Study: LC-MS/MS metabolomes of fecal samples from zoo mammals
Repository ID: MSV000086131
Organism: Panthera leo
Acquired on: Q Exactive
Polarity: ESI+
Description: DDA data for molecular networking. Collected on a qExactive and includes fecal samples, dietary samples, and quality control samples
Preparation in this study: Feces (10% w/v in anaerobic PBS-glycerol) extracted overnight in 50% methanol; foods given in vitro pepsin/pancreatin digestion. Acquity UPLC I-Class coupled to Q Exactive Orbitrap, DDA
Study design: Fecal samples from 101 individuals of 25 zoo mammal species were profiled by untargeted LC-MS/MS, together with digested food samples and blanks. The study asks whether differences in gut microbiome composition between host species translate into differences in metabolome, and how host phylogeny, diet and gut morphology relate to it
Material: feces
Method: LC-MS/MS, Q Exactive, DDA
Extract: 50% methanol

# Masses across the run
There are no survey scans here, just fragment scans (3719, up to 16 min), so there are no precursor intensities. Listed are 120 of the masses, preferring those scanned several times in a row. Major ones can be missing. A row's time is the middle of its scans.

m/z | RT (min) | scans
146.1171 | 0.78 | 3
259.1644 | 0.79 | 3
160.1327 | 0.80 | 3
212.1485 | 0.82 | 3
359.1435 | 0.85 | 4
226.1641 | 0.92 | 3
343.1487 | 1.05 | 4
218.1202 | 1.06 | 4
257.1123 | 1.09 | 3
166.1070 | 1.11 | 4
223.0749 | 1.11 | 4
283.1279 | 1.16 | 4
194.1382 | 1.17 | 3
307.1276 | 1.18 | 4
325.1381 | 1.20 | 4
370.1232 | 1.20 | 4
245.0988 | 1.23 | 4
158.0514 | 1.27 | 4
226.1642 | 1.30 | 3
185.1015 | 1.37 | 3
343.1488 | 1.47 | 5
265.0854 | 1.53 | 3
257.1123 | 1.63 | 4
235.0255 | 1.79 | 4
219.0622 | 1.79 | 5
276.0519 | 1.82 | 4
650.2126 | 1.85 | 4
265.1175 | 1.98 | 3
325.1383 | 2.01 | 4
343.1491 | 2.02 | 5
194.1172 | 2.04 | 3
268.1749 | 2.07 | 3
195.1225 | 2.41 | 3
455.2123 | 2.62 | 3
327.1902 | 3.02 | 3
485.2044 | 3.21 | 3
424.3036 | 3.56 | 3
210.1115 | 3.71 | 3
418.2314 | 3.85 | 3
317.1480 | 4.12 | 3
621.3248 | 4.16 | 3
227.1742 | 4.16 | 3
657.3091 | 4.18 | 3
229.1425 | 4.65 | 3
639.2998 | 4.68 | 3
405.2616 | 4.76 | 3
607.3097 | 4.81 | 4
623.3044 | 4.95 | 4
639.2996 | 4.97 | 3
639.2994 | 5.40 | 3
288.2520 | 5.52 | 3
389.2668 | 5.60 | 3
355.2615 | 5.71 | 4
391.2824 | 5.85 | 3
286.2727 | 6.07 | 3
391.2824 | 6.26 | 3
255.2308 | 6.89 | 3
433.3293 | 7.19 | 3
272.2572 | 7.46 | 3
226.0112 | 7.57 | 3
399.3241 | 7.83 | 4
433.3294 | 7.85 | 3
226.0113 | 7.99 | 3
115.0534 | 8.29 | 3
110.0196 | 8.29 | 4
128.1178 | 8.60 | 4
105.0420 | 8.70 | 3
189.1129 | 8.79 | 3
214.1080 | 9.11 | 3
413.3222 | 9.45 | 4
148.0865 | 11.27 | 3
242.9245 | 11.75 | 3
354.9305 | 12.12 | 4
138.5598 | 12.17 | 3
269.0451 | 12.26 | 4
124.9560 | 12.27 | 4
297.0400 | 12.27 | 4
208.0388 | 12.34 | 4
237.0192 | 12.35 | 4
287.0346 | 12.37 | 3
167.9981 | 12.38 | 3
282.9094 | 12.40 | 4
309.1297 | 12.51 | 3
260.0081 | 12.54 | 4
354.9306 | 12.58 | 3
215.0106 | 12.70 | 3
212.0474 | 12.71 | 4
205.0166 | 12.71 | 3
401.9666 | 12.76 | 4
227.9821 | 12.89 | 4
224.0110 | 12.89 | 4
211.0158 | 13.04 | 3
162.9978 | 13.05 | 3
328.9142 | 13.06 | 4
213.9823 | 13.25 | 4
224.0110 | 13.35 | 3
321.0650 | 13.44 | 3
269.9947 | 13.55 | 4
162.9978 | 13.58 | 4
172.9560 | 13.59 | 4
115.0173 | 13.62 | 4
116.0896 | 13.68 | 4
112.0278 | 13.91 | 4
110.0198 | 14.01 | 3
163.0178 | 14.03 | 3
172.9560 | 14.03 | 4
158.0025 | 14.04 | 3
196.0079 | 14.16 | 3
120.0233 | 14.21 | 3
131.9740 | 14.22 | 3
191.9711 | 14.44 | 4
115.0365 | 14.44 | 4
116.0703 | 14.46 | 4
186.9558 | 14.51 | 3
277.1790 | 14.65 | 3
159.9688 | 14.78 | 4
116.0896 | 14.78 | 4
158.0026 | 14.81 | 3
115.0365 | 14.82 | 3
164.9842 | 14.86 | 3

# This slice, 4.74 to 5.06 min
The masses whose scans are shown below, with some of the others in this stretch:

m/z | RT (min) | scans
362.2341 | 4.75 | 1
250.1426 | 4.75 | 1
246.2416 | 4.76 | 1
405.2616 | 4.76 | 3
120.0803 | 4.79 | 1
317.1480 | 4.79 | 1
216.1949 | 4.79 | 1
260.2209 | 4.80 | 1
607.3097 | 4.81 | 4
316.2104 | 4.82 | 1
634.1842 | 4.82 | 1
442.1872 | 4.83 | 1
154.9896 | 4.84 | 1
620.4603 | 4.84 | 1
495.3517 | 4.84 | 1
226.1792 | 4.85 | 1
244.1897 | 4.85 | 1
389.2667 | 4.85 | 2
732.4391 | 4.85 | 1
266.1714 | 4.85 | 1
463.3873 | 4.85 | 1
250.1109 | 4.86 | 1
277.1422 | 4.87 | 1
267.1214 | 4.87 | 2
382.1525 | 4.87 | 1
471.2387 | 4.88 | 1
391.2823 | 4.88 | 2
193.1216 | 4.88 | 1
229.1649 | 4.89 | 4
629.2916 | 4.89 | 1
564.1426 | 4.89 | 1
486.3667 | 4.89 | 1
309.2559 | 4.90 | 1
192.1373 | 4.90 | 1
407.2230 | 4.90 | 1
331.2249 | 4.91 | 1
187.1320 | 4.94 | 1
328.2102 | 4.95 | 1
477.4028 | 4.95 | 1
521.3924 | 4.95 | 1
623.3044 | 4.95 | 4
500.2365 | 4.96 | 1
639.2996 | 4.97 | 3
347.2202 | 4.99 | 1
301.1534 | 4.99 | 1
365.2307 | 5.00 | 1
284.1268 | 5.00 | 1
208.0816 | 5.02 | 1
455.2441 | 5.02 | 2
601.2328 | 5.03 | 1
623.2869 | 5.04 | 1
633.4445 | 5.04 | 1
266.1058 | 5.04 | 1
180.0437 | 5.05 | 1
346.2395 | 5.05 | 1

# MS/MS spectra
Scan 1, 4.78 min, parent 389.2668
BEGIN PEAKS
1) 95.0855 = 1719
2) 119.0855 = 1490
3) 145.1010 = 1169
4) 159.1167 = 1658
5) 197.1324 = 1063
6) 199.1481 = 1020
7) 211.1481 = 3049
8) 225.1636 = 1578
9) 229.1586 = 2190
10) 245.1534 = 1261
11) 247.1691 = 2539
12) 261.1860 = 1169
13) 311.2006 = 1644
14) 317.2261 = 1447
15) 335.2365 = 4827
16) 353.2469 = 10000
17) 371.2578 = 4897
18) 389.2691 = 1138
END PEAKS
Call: Likely formula C24H40O6 ([M+H-2H2O]+, ion C24H37O4+).
Assigned peaks:
- 95.0855 = C7H11+
- 119.0855 = C9H11+
- 145.1010 = C11H13+
- 159.1167 = C12H15+
- 197.1324 = C15H17+
- 199.1481 = C15H19+
- 211.1481 = C16H19+
- 225.1636 = C17H21+
- 229.1586 = C16H21O+
- 245.1534 = C16H21O2+
- 247.1691 = C16H23O2+
- 311.2006 = C21H27O2+
- 317.2261 = C24H29+
- 335.2365 = C24H31O+ (3 H2O lost)
- 353.2469 = C24H33O2+ (2 H2O lost)
- 371.2578 = C24H35O3+ (H2O lost)
- 389.2691 = precursor
Chance of each structure:
- 3beta,7alpha,12alpha-Trihydroxychol-5-en-24-oic Acid, CC(CCC(=O)O)C1CCC2C3C(O)C=C4CC(O)CCC4(C)C3CC(O)C12C as [M+H-H2O]+, p=11%
- CC(CCC(=O)O)C1CCC2C3C(O)C(O)C4CC(O)CCC4(C)C3CC(O)C12C as [M+H-2H2O]+, p=5%
- CC(CCC(=O)O)C1CCC2C3C(=O)C(O)C4CC(O)CCC4(C)C3CCC12C as [M+H-H2O]+, p=4%
- none of these, p=80%

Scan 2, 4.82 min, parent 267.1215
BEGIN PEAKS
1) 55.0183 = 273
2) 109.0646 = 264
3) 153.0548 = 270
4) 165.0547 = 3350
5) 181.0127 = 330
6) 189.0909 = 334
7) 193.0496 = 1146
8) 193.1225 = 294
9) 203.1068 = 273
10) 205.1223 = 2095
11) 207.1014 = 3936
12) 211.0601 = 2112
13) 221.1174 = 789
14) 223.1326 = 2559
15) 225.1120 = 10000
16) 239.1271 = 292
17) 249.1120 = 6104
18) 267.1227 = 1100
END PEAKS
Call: Composition C14H19O5+; not identified further.
Assigned peaks:
- 165.0547 = C9H9O3+
- 193.0496 = C10H9O4+ (C4H10O lost)
- 205.1223 = C13H17O2+ (CH2O3 lost)
- 207.1014 = C12H15O3+ (C2H4O2 lost)
- 211.0601 = C10H11O5+ (C4H8 lost)
- 221.1174 = C13H17O3+ (CH2O2 lost)
- 223.1326 = C13H19O3+ (CO2 lost)
- 225.1120 = C12H17O4+ (C2H2O lost)
- 249.1120 = C14H17O4+ (H2O lost)
- 267.1227 = precursor

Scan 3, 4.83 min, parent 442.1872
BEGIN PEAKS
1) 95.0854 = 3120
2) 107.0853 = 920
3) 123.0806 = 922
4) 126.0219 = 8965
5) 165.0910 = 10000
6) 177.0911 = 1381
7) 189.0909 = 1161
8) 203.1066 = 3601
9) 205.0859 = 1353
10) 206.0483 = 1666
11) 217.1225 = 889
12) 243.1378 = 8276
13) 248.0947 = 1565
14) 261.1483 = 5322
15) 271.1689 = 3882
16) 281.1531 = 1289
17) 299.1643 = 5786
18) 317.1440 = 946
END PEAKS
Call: Ranked ion formulas (unconfirmed): C21H32NO7S+ 0.87. The first would be C21H31NO7S as [M+H]+. Assuming C21H32NO7S+: peaks explained: 299.1643 C19H23O3+, 281.1531 C19H21O2+, 271.1689 C18H23O2+, 261.1483 C16H21O3+, 248.0947 C10H18NO4S+, 243.1378 C16H19O2+, 217.1225 C14H17O2+, 206.0483 C7H12NO4S+, 205.0859 C12H13O3+, 203.1066 C13H15O2+, 189.0909 C12H13O2+, 177.0911 C11H13O2+, 165.0910 C10H13O2+, 126.0219 C2H8NO3S+, 123.0806 C8H11O+, 107.0853 C8H11+, 95.0854 C7H11+.

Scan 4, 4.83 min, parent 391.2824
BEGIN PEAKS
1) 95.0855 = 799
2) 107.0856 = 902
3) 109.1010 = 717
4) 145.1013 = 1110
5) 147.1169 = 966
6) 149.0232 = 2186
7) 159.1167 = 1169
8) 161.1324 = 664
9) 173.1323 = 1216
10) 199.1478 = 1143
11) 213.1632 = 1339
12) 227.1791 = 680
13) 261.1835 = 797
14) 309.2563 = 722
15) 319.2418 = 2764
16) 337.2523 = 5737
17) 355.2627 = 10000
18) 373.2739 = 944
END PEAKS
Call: Composition C24H39O4+; not identified further. Likely class: Steroids and steroid derivatives.
Assigned peaks:
- 95.0855 = C7H11+
- 107.0856 = C8H11+
- 109.1010 = C8H13+
- 145.1013 = C11H13+
- 147.1169 = C11H15+
- 149.0232 = C8H5O3+
- 159.1167 = C12H15+
- 161.1324 = C12H17+
- 173.1323 = C13H17+
- 199.1478 = C15H19+
- 213.1632 = C16H21+
- 227.1791 = C17H23+
- 319.2418 = C24H31+
- 337.2523 = C24H33O+ (3 H2O lost)
- 355.2627 = C24H35O2+ (2 H2O lost)
- 373.2739 = C24H37O3+ (H2O lost)

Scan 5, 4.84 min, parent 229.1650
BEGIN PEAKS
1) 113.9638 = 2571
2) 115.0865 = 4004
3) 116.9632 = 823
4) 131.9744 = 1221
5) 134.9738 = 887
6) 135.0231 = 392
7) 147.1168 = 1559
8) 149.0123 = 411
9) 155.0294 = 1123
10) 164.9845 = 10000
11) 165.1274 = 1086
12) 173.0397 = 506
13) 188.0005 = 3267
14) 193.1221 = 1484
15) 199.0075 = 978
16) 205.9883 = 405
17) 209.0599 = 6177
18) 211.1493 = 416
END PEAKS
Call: Composition C10H21N4O2+; not identified further. This scan alone may not settle the call. Much of the strong signal is not assigned to this ion.

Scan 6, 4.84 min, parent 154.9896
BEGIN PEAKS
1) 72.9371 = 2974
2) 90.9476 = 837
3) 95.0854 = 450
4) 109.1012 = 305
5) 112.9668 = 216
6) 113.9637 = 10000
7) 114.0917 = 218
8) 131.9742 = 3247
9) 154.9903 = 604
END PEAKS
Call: Reads as inorganic or metal-containing ion.

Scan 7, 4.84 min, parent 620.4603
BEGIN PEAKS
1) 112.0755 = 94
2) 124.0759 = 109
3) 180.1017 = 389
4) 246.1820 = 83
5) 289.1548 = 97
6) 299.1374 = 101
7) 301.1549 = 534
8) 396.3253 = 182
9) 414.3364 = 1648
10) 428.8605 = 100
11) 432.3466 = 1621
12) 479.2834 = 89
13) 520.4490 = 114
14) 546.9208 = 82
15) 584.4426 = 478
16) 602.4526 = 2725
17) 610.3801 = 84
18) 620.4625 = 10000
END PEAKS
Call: Likely formula C35H61N3O6 ([M+H]+, ion C35H62N3O6+). Likely class: Steroids and steroid derivatives.
Assigned peaks:
- 180.1017 = C10H14NO2+
- 301.1549 = C17H21N2O3+
- 396.3253 = C27H42NO+
- 414.3364 = C27H44NO2+
- 432.3466 = C27H46NO3+
- 584.4426 = C35H58N3O4+ (2 H2O lost)
- 602.4526 = C35H60N3O5+ (H2O lost)
- 620.4625 = precursor
Chance of each structure for C35H61N3O6 [M+H]+:
- CC(CCC(=O)NCCCNCCCCNC(=O)CCC(=O)O)C1CCC2C3C(O)CC4CC(O)CCC4(C)C3CCC12C (in silico), p=16%
- CC(CCC(=O)NCCCNCCCCNC(=O)CCC(=O)O)C1CCC2C3CCC4CC(O)CCC4(C)C3CC(O)C12C (in silico), p=4%
- CC(CCC(=O)NCCCNCCCCNC(=O)CCC(=O)O)C1CCC2C3CC(O)C4CC(O)CCC4(C)C3CCC12C (in silico), p=3%
- none of these, p=77%

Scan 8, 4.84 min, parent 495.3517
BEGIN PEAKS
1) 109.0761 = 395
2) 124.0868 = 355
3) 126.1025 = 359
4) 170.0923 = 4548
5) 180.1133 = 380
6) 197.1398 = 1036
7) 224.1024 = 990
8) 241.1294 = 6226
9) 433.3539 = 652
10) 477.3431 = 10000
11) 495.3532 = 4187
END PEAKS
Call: Likely formula C26H46N4O5 ([M+H]+, ion C26H47N4O5+).
Assigned peaks:
- 170.0923 = C7H12N3O2+
- 197.1398 = C9H17N4O+
- 224.1024 = C10H14N3O3+
- 241.1294 = C10H17N4O3+
- 433.3539 = C25H45N4O2+ (CH2O3 lost)
- 477.3431 = C26H45N4O4+ (H2O lost)
- 495.3532 = precursor
Chance of each structure for C26H46N4O5 [M+H]+:
- CCCCCCCCCCCCCC(O)CC(=O)NCCC(=O)NC(Cc1cncn1C)C(=O)O (in silico), p=6%
- Cn1cncc1CC(NC(=O)CCNC(=O)CCCCCCCCCCCCCCCO)C(=O)O (in silico), p=4%
- none of these, p=90%

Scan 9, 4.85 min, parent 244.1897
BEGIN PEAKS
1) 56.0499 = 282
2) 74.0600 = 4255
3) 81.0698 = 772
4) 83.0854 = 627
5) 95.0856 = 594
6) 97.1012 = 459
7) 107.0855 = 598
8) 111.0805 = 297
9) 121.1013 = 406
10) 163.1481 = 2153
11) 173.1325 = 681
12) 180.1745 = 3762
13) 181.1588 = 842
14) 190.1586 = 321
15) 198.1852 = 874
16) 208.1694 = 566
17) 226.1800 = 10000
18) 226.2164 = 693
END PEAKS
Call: Likely formula C13H25NO3 ([M+H]+, ion C13H26NO3+).
Assigned peaks:
- 74.0600 = C3H8NO+
- 81.0698 = C6H9+
- 83.0854 = C6H11+
- 95.0856 = C7H11+
- 97.1012 = C7H13+
- 107.0855 = C8H11+
- 121.1013 = C9H13+
- 163.1481 = C12H19+
- 173.1325 = C13H17+
- 180.1745 = C12H22N+ (CH2O2 + H2O lost)
- 181.1588 = C12H21O+ (CH5NO2 lost)
- 198.1852 = C12H24NO+ (CH2O2 lost)
- 208.1694 = C13H22NO+ (2 H2O lost)
- 226.1800 = C13H24NO2+ (H2O lost)
Chance of each structure for C13H25NO3 [M+H]+:
- 13-amino-13-oxotridecanoic acid, NC(=O)CCCCCCCCCCCC(=O)O (in silico), p=21%
- none of these, p=79%

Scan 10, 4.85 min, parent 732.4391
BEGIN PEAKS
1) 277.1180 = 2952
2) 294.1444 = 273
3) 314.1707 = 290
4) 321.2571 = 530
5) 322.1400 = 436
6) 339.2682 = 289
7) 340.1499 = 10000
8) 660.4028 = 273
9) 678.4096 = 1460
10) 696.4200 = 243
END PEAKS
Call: Mass differences fit 3 H2O to 678.4096. Ranked ion formulas (unconfirmed): C39H62N3O10+ 0.36.

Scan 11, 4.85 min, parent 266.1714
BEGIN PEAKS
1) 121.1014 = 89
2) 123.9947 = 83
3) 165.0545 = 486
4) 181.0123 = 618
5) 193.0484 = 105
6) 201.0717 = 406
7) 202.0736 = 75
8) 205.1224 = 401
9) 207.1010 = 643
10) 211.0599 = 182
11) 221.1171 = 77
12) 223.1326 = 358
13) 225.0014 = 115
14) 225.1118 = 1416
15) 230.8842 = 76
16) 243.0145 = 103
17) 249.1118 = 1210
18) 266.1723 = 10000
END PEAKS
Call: Appears at about the same time as scan 9, and together they fit one molecule, C13H25NO3, as [M+H]+ there and [M+Na]+ here. The ion is then C13H25NNaO3+.

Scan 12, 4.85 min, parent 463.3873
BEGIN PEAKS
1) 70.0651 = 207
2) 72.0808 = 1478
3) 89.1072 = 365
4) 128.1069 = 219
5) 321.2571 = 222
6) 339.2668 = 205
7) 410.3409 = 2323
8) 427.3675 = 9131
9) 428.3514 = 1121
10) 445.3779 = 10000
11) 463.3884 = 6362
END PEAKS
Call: Likely formula C28H50N2O3 ([M+H]+, ion C28H51N2O3+).
Assigned peaks:
- 72.0808 = C4H10N+
- 410.3409 = C28H44NO+ (2 H2O + NH3 lost)
- 427.3675 = C28H47N2O+ (2 H2O lost)
- 428.3514 = C28H46NO2+ (H2O + NH3 lost)
- 445.3779 = C28H49N2O2+ (H2O lost)
- 463.3884 = precursor

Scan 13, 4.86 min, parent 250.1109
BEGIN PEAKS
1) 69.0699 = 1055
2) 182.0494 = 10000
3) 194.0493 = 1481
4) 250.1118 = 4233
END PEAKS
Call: Tentatively N-(3-methylbut-2-enyl)-2-methylsulfanyl-7H-purin-6-amine, CSc1nc(NCC=C(C)C)c2[nH]cnc2n1 (C11H15N5S, [M+H]+).
Assigned peaks:
- 69.0699 = C5H9+
- 182.0494 = C6H8N5S+ (C5H8 lost)
- 194.0493 = C7H8N5S+ (C4H8 lost)
- 250.1118 = precursor
Chance of each structure for C11H15N5S [M+H]+:
- N-(3-methylbut-2-enyl)-2-methylsulfanyl-7H-purin-6-amine, CSc1nc(NCC=C(C)C)c2[nH]cnc2n1, p=62%
- none of these, p=38%

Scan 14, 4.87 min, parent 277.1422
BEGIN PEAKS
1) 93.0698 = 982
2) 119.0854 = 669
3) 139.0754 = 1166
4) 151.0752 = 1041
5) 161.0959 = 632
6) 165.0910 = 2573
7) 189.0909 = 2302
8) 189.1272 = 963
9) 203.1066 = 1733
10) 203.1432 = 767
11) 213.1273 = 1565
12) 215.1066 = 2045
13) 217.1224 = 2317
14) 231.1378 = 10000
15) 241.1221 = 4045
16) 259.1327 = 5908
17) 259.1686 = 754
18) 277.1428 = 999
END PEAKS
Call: Likely formula C16H20O4 ([M+H]+, ion C16H21O4+).
Assigned peaks:
- 93.0698 = C7H9+
- 119.0854 = C9H11+
- 139.0754 = C8H11O2+
- 151.0752 = C9H11O2+
- 161.0959 = C11H13O+
- 165.0910 = C10H13O2+
- 189.0909 = C12H13O2+ (C4H8O2 lost)
- 189.1272 = C13H17O+ (C3H4O3 lost)
- 203.1066 = C13H15O2+ (C3H6O2 lost)
- 203.1432 = C14H19O+ (C2H2O3 lost)
- 213.1273 = C15H17O+ (CH2O2 + H2O lost)
- 215.1066 = C14H15O2+ (C2H6O2 lost)
- 217.1224 = C14H17O2+ (C2H4O2 lost)
- 231.1378 = C15H19O2+ (CH2O2 lost)
- 241.1221 = C16H17O2+ (2 H2O lost)
- 259.1327 = C16H19O3+ (H2O lost)
- 277.1428 = precursor
Chance of each structure:
- CC1=C(C)C(=O)C(CCC2(C)CCC(=O)O2)=C(C)C1=O as [M+H]+, p=21%
- CC(=CCC1=C(C)C(=O)C(C)=C(C)C1=O)CCC(=O)O as [M+H]+, p=16%
- Tocopheronic acid, CC1=C(C)C(=O)C(CCC(C)(O)CCC(=O)O)=C(C)C1=O as [M+H-H2O]+, p=7%
- none of these, p=56%

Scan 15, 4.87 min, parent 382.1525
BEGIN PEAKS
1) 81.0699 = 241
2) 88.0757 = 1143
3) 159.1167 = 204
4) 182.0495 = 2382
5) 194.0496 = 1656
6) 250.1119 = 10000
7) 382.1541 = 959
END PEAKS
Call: Likely CSc1nc(NCC=C(C)C)c2ncn(C3OC(CO)C(O)C3O)c2n1 (C16H23N5O4S, [M+H]+).
Assigned peaks:
- 88.0757 = C4H10NO+
- 182.0495 = C6H8N5S+
- 194.0496 = C7H8N5S+
- 250.1119 = C11H16N5S+ (piece *n1cnc2c(NCC=C(C)C)nc(SC)nc21)
- 382.1541 = precursor
Chance of each structure for C16H23N5O4S [M+H]+:
- CSc1nc(NCC=C(C)C)c2ncn(C3OC(CO)C(O)C3O)c2n1, p=73%
- none of these, p=27%

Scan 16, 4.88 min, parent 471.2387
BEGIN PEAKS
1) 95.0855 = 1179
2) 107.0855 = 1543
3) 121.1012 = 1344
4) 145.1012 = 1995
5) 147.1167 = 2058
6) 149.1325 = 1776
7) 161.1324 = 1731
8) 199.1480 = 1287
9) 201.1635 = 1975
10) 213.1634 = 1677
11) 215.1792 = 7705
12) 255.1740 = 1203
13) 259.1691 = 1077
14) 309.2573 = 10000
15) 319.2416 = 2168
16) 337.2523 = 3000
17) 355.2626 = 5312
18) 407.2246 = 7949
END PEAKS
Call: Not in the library, but it fragments like 12-Ketolithocholic acid (CC(CCC(=O)O)C1CCC2C3CCC4CC(O)CCC4(C)C3CC(=O)C12C) offset by +79.9568 = +O3S. So [M+H]+ of C24H38O7S. The formula is firmer than the structure.
Assigned peaks:
- 95.0855 = C7H11+
- 107.0855 = C8H11+
- 121.1012 = C9H13+
- 145.1012 = C11H13+
- 147.1167 = C11H15+
- 149.1325 = C11H17+
- 161.1324 = C12H17+
- 199.1480 = C15H19+
- 201.1635 = C15H21+
- 213.1634 = C16H21+
- 215.1792 = C16H23+
- 255.1740 = C18H23O+
- 259.1691 = C17H23O2+
- 309.2573 = C23H33+
- 407.2246 = C23H35O4S+ (CH2O2 + H2O lost)

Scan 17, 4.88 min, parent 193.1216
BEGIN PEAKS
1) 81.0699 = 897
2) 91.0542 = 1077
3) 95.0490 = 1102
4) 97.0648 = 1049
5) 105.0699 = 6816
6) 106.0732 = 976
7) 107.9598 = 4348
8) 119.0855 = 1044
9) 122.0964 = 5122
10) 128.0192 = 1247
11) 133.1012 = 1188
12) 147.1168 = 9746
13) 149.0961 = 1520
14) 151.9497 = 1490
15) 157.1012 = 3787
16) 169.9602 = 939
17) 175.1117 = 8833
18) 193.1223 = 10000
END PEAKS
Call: Composition C12H17O2+; not identified further.
Assigned peaks:
- 81.0699 = C6H9+
- 91.0542 = C7H7+
- 95.0490 = C6H7O+ (C6H10O lost)
- 97.0648 = C6H9O+ (C6H8O lost)
- 105.0699 = C8H9+ (C4H8O2 lost)
- 119.0855 = C9H11+ (C3H6O2 lost)
- 133.1012 = C10H13+ (C2H4O2 lost)
- 147.1168 = C11H15+ (CH2O2 lost)
- 149.0961 = C10H13O+ (C2H4O lost)
- 157.1012 = C12H13+ (2 H2O lost)
- 175.1117 = C12H15O+ (H2O lost)
- 193.1223 = precursor

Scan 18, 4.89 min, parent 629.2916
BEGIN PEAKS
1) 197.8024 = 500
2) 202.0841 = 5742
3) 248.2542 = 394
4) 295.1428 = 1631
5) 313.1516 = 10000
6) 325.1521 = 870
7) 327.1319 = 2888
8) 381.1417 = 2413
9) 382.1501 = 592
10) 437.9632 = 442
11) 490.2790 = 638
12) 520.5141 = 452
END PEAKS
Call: Likely formula C33H42N4O7 ([M+Na]+, ion C33H42N4NaO7+).
Assigned peaks:
- 202.0841 = C10H13NNaO2+
- 325.1521 = C17H22N2NaO3+
- 327.1319 = C16H20N2NaO4+
- 490.2790 = C27H40NO7+

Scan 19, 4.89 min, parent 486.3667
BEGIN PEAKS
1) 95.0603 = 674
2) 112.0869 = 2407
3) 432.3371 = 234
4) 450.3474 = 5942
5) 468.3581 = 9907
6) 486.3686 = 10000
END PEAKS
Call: Likely formula C29H47N3O3 ([M+H]+, ion C29H48N3O3+). Likely class: Steroids and steroid derivatives.
Assigned peaks:
- 95.0603 = C5H7N2+
- 112.0869 = C5H10N3+
- 450.3474 = C29H44N3O+ (2 H2O lost)
- 468.3581 = C29H46N3O2+ (H2O lost)
- 486.3686 = precursor
Chance of each structure for C29H47N3O3 [M+H]+:
- CC(CCC(=O)NCCc1cnc[nH]1)C1CCC2C3CC(O)C4CC(O)CCC4(C)C3CCC12C (in silico), p=10%
- none of these, p=90%

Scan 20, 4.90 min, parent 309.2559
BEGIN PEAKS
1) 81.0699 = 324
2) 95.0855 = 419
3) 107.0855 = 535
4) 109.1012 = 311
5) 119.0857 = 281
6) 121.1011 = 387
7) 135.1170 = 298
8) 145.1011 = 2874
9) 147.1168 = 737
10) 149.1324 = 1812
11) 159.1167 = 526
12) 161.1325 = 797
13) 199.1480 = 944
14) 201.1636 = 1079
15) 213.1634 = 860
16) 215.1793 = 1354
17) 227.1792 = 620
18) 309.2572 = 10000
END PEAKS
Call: Composition C23H33+; not identified further. May be an in-source fragment.
Assigned peaks:
- 81.0699 = C6H9+
- 95.0855 = C7H11+
- 107.0855 = C8H11+
- 109.1012 = C8H13+
- 119.0857 = C9H11+
- 121.1011 = C9H13+
- 135.1170 = C10H15+
- 145.1011 = C11H13+
- 147.1168 = C11H15+
- 149.1324 = C11H17+
- 159.1167 = C12H15+
- 161.1325 = C12H17+
- 199.1480 = C15H19+
- 201.1636 = C15H21+
- 213.1634 = C16H21+ (C7H12 lost)
- 215.1793 = C16H23+ (C7H10 lost)
- 227.1792 = C17H23+ (C6H10 lost)
- 309.2572 = precursor

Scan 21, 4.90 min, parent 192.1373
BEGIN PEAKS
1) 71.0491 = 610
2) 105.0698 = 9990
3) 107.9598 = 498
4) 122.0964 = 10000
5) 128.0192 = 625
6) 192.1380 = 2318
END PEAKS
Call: Likely formula C12H17NO ([M+H]+, ion C12H18NO+).
Assigned peaks:
- 71.0491 = C4H7O+
- 105.0698 = C8H9+ (C4H9NO lost)
- 122.0964 = C8H12N+ (C4H6O lost)
- 192.1380 = precursor

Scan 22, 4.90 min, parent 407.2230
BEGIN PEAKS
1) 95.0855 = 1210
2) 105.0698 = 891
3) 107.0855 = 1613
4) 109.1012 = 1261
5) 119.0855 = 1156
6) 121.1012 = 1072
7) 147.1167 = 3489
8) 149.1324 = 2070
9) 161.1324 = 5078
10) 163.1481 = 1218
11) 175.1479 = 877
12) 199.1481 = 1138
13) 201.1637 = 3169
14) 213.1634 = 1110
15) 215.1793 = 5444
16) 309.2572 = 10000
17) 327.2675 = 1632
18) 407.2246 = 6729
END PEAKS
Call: Mass differences fit SO3 to 327.2675. Ranked ion formulas (unconfirmed): C23H35O4S+ 0.86. The first would be C23H34O4S as [M+H]+. Assuming C23H35O4S+: assigned product ions: 327.2675 C23H35O+, 309.2572 C23H33+, 215.1793 C16H23+, 213.1634 C16H21+, 201.1637 C15H21+, 199.1481 C15H19+, 175.1479 C13H19+, 163.1481 C12H19+, 161.1324 C12H17+, 149.1324 C11H17+, 147.1167 C11H15+, 121.1012 C9H13+, 119.0855 C9H11+, 109.1012 C8H13+, 107.0855 C8H11+, 105.0698 C8H9+, 95.0855 C7H11+.

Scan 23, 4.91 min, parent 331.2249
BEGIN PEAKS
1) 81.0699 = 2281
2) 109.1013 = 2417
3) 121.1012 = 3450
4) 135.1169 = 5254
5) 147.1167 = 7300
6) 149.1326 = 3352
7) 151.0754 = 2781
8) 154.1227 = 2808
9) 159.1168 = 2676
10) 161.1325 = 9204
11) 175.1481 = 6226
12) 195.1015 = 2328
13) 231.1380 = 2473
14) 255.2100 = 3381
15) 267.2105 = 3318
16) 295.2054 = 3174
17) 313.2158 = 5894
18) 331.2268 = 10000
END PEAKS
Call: Composition C21H31O3+; not identified further.
Assigned peaks:
- 81.0699 = C6H9+
- 109.1013 = C8H13+
- 121.1012 = C9H13+
- 135.1169 = C10H15+
- 147.1167 = C11H15+
- 149.1326 = C11H17+
- 151.0754 = C9H11O2+
- 159.1168 = C12H15+
- 161.1325 = C12H17+
- 175.1481 = C13H19+
- 195.1015 = C11H15O3+
- 231.1380 = C15H19O2+
- 255.2100 = C19H27+ (C2H4O3 lost)
- 267.2105 = C20H27+ (CH2O2 + H2O lost)
- 295.2054 = C21H27O+ (2 H2O lost)
- 313.2158 = C21H29O2+ (H2O lost)
- 331.2268 = precursor

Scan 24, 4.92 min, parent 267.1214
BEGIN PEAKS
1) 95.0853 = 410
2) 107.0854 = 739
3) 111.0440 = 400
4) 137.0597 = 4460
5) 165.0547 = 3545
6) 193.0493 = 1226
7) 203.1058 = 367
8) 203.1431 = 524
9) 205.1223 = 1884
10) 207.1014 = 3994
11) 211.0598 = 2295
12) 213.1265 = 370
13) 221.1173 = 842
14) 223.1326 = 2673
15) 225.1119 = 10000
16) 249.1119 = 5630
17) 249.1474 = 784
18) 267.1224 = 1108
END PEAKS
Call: Composition C14H19O5+; not identified further.
Assigned peaks:
- 95.0853 = C7H11+
- 107.0854 = C8H11+
- 137.0597 = C8H9O2+
- 165.0547 = C9H9O3+
- 193.0493 = C10H9O4+ (C4H10O lost)
- 205.1223 = C13H17O2+ (CH2O3 lost)
- 207.1014 = C12H15O3+ (C2H4O2 lost)
- 211.0598 = C10H11O5+ (C4H8 lost)
- 221.1173 = C13H17O3+ (CH2O2 lost)
- 223.1326 = C13H19O3+ (CO2 lost)
- 225.1119 = C12H17O4+ (C2H2O lost)
- 249.1119 = C14H17O4+ (H2O lost)
- 267.1224 = precursor

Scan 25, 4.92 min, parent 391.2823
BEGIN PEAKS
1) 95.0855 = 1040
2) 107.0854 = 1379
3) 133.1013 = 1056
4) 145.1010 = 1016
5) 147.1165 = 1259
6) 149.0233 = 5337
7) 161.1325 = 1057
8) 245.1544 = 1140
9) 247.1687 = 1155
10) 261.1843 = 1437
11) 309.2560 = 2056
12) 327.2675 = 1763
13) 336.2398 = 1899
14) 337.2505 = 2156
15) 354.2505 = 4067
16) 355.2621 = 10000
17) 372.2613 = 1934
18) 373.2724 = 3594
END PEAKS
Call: Likely 12-Ketolithocholic acid, CC(CCC(=O)O)C1CCC2C3CCC4CC(O)CCC4(C)C3CC(=O)C12C or a close isomer (C24H38O4, [M+H]+).
Assigned peaks:
- 95.0855 = C7H11+
- 107.0854 = C8H11+
- 133.1013 = C10H13+
- 145.1010 = C11H13+
- 147.1165 = C11H15+
- 149.0233 = C8H5O3+
- 161.1325 = C12H17+
- 245.1544 = C16H21O2+
- 247.1687 = C16H23O2+
- 261.1843 = C17H25O2+
- 327.2675 = C23H35O+ (CH2O2 + H2O lost)
- 355.2621 = C24H35O2+ (2 H2O lost)
- 373.2724 = C24H37O3+ (H2O lost)
Chance of each structure for C24H38O4 [M+H]+:
- 12-Ketolithocholic acid, CC(CCC(=O)O)C1CCC2C3CCC4CC(O)CCC4(C)C3CC(=O)C12C, p=27%
- 3beta-Hydroxy-11-oxo-5beta-cholan-24-oic Acid, CC(CCC(=O)O)C1CCC2C3CCC4CC(O)CCC4(C)C3C(=O)CC12C, p=12%
- 3alpha,7beta-Dihydroxy-5beta-chol-22-en-24-oic Acid, CC(C=CC(=O)O)C1CCC2C3C(O)CC4CC(O)CCC4(C)C3CCC12C, p=6%
- 7beta-Hydroxy-12-oxo-5beta-cholan-24-oic Acid, CC(CCC(=O)O)C1CCC2C3C(O)CC4CCCCC4(C)C3CC(=O)C12C, p=5%
- none of these, p=50%

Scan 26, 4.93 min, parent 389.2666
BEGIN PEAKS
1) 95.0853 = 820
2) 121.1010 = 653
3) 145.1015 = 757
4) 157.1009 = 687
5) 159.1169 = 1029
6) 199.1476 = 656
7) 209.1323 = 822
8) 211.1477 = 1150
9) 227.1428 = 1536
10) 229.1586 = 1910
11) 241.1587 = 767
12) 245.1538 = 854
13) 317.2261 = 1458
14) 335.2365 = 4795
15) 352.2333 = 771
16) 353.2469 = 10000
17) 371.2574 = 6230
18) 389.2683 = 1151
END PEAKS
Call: Best ion formula, uncertain: C24H37O4+. This scan alone may not settle the call.
Assigned peaks:
- 95.0853 = C7H11+
- 121.1010 = C9H13+
- 145.1015 = C11H13+
- 157.1009 = C12H13+
- 159.1169 = C12H15+
- 199.1476 = C15H19+
- 209.1323 = C16H17+
- 211.1477 = C16H19+
- 227.1428 = C16H19O+
- 229.1586 = C16H21O+
- 241.1587 = C17H21O+
- 245.1538 = C16H21O2+
- 317.2261 = C24H29+
- 335.2365 = C24H31O+ (3 H2O lost)
- 353.2469 = C24H33O2+ (2 H2O lost)
- 371.2574 = C24H35O3+ (H2O lost)
- 389.2683 = precursor

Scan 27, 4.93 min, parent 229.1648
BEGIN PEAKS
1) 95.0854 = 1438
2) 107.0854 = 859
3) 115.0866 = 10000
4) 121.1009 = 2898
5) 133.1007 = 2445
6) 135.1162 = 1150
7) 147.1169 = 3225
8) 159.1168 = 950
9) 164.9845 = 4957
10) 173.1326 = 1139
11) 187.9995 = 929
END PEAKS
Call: Composition C10H21N4O2+; not identified further. This scan alone may not settle the call.
Assigned peaks:
- 95.0854 = C7H11+
- 107.0854 = C8H11+
- 115.0866 = C5H11N2O+

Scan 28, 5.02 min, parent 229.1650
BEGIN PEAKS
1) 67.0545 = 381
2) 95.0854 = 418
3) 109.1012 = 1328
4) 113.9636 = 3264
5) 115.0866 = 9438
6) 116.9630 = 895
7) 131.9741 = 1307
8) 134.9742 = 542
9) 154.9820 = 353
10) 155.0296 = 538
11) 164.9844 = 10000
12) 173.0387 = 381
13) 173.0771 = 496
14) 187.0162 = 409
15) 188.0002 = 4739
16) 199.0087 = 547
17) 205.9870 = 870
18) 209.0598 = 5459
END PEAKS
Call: Composition C10H21N4O2+; not identified further. This scan alone may not settle the call. Much of the strong signal is not assigned to this ion.

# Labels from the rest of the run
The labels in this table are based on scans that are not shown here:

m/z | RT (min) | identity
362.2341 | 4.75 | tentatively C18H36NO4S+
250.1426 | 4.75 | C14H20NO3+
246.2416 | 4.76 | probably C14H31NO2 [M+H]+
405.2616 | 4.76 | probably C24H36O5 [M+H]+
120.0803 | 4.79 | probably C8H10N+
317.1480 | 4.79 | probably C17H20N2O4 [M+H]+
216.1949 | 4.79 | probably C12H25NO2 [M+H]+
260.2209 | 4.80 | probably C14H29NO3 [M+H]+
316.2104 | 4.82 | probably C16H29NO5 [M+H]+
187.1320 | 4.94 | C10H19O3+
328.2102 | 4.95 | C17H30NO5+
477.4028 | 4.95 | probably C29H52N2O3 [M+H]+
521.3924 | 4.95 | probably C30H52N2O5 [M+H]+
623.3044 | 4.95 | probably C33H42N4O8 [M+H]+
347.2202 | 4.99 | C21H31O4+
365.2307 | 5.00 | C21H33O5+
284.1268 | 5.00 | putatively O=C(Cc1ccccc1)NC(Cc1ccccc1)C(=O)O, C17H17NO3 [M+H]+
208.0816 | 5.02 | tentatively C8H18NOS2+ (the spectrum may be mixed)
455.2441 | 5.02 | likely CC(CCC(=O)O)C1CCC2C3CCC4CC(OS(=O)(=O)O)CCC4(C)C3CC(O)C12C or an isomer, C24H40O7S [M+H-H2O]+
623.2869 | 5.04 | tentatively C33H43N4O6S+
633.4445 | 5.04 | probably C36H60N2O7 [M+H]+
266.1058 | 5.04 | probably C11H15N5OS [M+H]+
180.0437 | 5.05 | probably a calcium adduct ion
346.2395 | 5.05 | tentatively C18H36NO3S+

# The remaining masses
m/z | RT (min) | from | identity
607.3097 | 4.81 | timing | probably [M+H]+ of the molecule that gives 629.2916 (C33H42N4O7)
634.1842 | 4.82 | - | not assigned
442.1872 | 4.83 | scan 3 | not assigned
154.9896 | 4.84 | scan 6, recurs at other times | probably an inorganic or metal-containing ion (perhaps background, or a peak's tail)
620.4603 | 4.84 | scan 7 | probably C35H61N3O6 [M+H]+
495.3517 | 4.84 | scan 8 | probably C26H46N4O5 [M+H]+
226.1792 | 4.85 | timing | probably [M+H-H2O]+ of the molecule that gives 244.1897 (C13H25NO3)
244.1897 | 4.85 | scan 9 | probably C13H25NO3 [M+H]+
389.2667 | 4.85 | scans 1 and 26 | probably C24H40O6 [M+H-2H2O]+
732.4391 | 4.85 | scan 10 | not assigned
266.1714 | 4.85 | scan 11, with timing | probably [M+Na]+ of the molecule that gives 244.1897 (C13H25NO3)
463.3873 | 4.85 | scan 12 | probably C28H50N2O3 [M+H]+
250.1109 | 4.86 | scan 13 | tentatively N-(3-methylbut-2-enyl)-2-methylsulfanyl-7H-purin-6-amine, C11H15N5S [M+H]+
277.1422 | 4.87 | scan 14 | probably C16H20O4 [M+H]+
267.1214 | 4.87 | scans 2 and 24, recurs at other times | C14H19O5+ (perhaps background, or a peak's tail)
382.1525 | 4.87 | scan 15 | likely CSc1nc(NCC=C(C)C)c2ncn(C3OC(CO)C(O)C3O)c2n1, C16H23N5O4S [M+H]+
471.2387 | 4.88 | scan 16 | probably C24H38O7S [M+H]+
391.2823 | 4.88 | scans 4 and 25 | likely 12-Ketolithocholic acid or an isomer, C24H38O4 [M+H]+
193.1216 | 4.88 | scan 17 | C12H17O2+
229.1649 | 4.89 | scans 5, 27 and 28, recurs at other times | probably C10H21N4O2+ (the spectrum may be mixed) (perhaps background, or a peak's tail)
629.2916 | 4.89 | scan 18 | probably C33H42N4O7 [M+Na]+
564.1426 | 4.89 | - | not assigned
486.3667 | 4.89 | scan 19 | probably C29H47N3O3 [M+H]+
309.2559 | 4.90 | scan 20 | probably C23H33+
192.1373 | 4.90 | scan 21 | probably C12H17NO [M+H]+
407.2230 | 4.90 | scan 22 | not assigned
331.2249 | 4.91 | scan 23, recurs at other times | C21H31O3+ (perhaps background, or a peak's tail)
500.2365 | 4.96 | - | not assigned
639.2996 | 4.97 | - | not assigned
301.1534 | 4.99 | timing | probably [M+NH4]+ of the molecule that gives 284.1268 (putatively O=C(Cc1ccccc1)NC(Cc1ccccc1)C(=O)O)
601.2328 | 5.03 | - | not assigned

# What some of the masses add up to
- At 4.85 min, 3 masses probably come from one molecule, C13H25NO3: 244.1897 [M+H]+, 266.1714 [M+Na]+ and 226.1792 [M+H-H2O]+.
- At 4.89 min, 2 masses probably come from one molecule, C33H42N4O7: 629.2916 [M+Na]+ and 607.3097 [M+H]+.
- At 5.00 min, 2 masses probably come from one molecule, putatively O=C(Cc1ccccc1)NC(Cc1ccccc1)C(=O)O (C17H17NO3): 284.1268 [M+H]+ and 301.1534 [M+NH4]+.